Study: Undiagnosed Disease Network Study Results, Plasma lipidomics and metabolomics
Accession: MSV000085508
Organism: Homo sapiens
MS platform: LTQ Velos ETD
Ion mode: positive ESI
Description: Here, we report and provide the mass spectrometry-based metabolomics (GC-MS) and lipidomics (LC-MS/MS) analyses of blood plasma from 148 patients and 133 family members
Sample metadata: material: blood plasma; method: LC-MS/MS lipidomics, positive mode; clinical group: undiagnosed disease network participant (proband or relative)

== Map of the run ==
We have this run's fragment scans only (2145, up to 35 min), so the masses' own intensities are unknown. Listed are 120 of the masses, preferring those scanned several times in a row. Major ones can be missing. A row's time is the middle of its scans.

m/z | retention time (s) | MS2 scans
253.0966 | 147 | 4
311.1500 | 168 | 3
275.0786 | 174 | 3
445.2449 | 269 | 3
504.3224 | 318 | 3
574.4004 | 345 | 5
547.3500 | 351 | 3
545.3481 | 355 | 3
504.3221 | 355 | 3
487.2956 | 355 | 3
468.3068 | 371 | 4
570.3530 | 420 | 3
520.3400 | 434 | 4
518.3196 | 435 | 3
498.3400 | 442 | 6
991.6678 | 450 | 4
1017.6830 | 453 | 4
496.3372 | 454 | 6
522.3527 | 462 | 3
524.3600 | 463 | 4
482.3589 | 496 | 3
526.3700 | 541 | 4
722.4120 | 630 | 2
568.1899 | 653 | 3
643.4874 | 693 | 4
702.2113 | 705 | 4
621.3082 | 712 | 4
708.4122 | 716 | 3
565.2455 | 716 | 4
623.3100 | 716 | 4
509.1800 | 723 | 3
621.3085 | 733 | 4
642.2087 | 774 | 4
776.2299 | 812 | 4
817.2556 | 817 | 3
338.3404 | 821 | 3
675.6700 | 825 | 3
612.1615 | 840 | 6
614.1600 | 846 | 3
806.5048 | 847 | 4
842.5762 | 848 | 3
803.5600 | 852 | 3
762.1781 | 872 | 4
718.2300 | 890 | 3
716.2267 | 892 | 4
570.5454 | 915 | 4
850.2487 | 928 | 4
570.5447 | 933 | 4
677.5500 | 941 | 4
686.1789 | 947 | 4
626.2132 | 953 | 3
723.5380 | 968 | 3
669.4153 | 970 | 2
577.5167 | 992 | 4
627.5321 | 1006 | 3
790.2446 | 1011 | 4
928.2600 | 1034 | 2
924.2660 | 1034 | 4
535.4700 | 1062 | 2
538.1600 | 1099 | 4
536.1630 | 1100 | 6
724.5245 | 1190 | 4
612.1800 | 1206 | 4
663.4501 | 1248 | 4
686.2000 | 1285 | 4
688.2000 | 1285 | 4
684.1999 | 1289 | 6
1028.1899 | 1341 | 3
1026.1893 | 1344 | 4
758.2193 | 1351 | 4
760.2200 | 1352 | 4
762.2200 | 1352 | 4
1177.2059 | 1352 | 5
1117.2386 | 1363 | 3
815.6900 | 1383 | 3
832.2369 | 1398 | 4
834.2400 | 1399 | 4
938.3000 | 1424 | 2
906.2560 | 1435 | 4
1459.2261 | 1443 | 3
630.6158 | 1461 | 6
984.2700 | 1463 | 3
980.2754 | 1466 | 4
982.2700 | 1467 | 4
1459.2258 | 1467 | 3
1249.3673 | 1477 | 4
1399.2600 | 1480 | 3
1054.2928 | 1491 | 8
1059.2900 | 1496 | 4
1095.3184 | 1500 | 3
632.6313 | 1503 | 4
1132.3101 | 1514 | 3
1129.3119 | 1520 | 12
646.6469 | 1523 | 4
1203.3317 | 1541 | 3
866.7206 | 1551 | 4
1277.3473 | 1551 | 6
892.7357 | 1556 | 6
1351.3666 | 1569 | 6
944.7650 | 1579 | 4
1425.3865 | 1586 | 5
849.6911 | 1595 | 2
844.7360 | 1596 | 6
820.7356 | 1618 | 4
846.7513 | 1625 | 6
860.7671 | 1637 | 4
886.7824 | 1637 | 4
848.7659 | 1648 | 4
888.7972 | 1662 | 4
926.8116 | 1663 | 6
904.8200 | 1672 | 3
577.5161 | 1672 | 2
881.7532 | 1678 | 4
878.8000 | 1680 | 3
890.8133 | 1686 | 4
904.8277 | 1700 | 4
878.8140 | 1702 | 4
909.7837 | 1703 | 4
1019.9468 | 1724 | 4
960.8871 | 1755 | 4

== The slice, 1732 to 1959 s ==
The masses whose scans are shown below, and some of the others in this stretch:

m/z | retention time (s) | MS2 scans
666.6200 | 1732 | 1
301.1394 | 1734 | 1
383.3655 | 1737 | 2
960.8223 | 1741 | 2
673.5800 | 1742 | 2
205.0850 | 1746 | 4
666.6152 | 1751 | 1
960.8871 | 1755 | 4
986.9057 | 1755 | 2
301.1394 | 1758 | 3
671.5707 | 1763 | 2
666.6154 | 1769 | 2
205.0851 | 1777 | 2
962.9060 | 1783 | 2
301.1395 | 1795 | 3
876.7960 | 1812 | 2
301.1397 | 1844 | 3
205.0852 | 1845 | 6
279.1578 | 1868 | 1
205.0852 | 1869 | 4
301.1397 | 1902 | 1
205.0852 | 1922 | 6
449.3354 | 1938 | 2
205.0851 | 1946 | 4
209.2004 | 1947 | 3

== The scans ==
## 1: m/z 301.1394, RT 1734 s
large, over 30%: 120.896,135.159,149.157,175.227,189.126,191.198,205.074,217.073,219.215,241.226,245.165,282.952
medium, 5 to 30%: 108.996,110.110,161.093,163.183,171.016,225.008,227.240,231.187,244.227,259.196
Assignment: Ion formula probably C16H22NaO4+. A better scan would help confirm this.

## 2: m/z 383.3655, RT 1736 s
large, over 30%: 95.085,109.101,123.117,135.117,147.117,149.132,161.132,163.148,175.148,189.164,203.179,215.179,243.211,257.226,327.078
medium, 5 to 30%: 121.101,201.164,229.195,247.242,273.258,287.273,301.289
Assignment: Ranked ion formulas (unconfirmed): C28H47+ 0.82. Assuming C28H47+: assigned product ions: 301.289 C22H37+, 287.273 C21H35+, 273.258 C20H33+, 257.226 C19H29+, 247.242 C18H31+, 243.211 C18H27+, 229.195 C17H25+, 215.179 C16H23+, 203.179 C15H23+, 201.164 C15H21+, 189.164 C14H21+, 175.148 C13H19+, 163.148 C12H19+, 161.132 C12H17+, 149.132 C11H17+, 147.117 C11H15+, 135.117 C10H15+, 123.117 C9H15+, 121.101 C9H13+, 109.101 C8H13+, 95.085 C7H11+.

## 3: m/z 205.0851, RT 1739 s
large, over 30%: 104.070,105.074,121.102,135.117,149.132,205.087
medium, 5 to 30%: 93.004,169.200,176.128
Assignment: The ion is C12H13O3+. A better scan would help confirm this.

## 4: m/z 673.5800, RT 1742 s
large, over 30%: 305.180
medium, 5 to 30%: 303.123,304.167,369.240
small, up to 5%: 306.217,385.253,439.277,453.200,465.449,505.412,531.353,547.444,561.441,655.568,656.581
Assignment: Ion formula probably C45H76NaO2+. The selected precursor is its M+2 isotope peak.

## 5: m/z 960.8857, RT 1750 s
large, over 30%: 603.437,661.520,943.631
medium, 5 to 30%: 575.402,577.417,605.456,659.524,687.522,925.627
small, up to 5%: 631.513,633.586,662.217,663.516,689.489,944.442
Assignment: Ion formula probably C61H118NO6+. Some main peaks are unassigned, so the spectrum may be mixed.

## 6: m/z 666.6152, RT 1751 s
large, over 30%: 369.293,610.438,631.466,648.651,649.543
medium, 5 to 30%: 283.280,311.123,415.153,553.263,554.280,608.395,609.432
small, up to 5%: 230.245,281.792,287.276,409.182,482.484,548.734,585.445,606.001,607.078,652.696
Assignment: Ion formula probably C45H80NO2+. A better scan would help confirm this. Some main peaks are unassigned, so the spectrum may be mixed.

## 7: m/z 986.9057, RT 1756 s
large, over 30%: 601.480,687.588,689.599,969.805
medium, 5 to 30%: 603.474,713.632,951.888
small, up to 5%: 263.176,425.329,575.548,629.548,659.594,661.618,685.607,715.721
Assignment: The ion is C63H120NO6+.

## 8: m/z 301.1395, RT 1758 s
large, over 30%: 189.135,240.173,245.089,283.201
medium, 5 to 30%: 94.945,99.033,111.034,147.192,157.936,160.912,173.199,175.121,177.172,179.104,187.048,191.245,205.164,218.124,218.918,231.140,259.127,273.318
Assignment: Ion formula probably C16H22NaO4+. A better scan would help confirm this.

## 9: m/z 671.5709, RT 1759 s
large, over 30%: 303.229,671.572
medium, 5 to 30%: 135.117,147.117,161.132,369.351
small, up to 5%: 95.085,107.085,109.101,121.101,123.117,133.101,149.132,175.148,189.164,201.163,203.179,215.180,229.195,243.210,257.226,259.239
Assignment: Tentatively the lipid CE 18:2 (C45H76O2, [M+Na]+).
Peaks:
  671.572 precursor
  369.351 C27H45+
  303.229 C18H32NaO2+
  175.148 C13H19+
  161.132 C12H17+
  149.132 C11H17+
  147.117 C11H15+
  135.117 C10H15+

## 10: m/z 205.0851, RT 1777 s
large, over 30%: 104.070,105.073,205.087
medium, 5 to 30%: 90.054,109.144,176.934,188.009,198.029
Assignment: Ion formula probably C12H13O3+. A better scan would help confirm this.

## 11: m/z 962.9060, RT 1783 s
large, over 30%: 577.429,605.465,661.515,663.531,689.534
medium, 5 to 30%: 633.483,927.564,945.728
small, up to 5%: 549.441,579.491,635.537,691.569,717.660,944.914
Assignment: Ion formula probably C61H120NO6+. A better scan would help confirm this. Some main peaks are unassigned, so the spectrum may be mixed.

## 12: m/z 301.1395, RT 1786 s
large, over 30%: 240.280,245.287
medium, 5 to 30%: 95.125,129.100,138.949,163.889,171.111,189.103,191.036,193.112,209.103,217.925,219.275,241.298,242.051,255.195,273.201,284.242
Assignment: Ion formula probably C16H22NaO4+. A better scan would help confirm this.

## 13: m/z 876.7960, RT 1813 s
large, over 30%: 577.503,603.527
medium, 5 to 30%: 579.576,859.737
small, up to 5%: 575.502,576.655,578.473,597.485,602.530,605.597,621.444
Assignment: Ion formula probably C55H106NO6+. A better scan would help confirm this.
Peaks:
  577.503 C36H67NO4+•

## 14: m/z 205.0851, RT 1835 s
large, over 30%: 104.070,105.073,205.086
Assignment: Ion formula probably C12H13O3+. A better scan would help confirm this.

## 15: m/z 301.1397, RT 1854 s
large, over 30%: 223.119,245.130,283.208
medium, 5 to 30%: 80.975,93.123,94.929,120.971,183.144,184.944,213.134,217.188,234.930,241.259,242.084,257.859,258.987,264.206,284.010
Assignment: Ion formula probably C16H22NaO4+. A better scan would help confirm this.

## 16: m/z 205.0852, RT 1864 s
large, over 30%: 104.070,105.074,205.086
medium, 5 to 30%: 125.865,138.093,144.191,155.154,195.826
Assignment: Ion formula probably C12H13O3+. A better scan would help confirm this.

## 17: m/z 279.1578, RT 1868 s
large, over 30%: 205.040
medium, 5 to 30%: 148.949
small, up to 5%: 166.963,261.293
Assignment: Ion formula probably C16H23O4+. Some main peaks are unassigned, so the spectrum may be mixed.

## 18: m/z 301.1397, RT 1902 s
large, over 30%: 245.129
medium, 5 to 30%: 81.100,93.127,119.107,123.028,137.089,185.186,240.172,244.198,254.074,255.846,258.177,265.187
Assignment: Ion formula probably C16H22NaO4+. A better scan would help confirm this.

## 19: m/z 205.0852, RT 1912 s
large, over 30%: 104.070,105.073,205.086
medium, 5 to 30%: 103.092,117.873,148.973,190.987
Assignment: Ion formula probably C12H13O3+. A better scan would help confirm this.

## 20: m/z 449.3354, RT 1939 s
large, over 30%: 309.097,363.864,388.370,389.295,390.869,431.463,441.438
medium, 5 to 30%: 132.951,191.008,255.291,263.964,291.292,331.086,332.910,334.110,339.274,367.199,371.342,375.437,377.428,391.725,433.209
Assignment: Ion formula probably C26H45N2O4+. Some main peaks are unassigned, so the spectrum may be mixed.

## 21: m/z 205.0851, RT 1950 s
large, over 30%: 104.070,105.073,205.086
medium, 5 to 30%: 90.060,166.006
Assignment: Ion formula probably C12H13O3+. A better scan would help confirm this.

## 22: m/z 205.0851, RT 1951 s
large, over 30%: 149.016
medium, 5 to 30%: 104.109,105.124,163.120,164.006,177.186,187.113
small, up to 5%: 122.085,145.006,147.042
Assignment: Ion formula probably C12H13O3+. A better scan would help confirm this. Some main peaks are unassigned, so the spectrum may be mixed.

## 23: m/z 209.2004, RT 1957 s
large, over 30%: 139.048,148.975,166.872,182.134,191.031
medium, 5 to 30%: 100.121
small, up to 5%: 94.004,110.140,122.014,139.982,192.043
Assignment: Likely siloxane background ion. A better scan would help confirm this.

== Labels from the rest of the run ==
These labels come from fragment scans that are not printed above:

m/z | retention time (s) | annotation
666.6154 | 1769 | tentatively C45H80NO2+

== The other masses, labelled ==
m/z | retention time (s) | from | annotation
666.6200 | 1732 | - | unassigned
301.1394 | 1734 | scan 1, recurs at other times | tentatively C16H22NaO4+ (perhaps background, or a peak's tail)
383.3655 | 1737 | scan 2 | unassigned
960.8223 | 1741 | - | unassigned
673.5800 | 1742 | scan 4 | perhaps an isotope peak of C45H76NaO2+
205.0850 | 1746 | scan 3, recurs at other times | probably C12H13O3+ (perhaps background, or a peak's tail)
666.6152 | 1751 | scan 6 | tentatively C45H80NO2+ (the spectrum may be mixed)
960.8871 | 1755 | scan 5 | tentatively C61H118NO6+ (the spectrum may be mixed)
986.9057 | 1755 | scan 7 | probably C63H120NO6+
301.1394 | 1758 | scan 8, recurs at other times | tentatively C16H22NaO4+ (perhaps background, or a peak's tail)
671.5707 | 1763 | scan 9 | tentatively CE 18:2, C45H76O2 [M+Na]+
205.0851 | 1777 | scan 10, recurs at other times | tentatively C12H13O3+ (perhaps background, or a peak's tail)
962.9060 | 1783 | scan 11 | tentatively C61H120NO6+ (the spectrum may be mixed)
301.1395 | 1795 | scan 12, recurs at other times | tentatively C16H22NaO4+ (perhaps background, or a peak's tail)
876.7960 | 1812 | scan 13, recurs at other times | tentatively C55H106NO6+ (perhaps background, or a peak's tail)
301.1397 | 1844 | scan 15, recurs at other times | tentatively C16H22NaO4+ (perhaps background, or a peak's tail)
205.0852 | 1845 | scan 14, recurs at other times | tentatively C12H13O3+ (perhaps background, or a peak's tail)
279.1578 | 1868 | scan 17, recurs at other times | tentatively C16H23O4+ (the spectrum may be mixed) (perhaps background, or a peak's tail)
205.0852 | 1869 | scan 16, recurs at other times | tentatively C12H13O3+ (perhaps background, or a peak's tail)
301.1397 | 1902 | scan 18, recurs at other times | tentatively C16H22NaO4+ (perhaps background, or a peak's tail)
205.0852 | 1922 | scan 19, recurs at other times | tentatively C12H13O3+ (perhaps background, or a peak's tail)
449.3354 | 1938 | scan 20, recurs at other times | tentatively C26H45N2O4+ (the spectrum may be mixed) (perhaps background, or a peak's tail)
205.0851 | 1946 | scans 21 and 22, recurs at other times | tentatively C12H13O3+ (perhaps background, or a peak's tail)
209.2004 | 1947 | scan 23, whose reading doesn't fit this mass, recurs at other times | unassigned (perhaps background, or a peak's tail)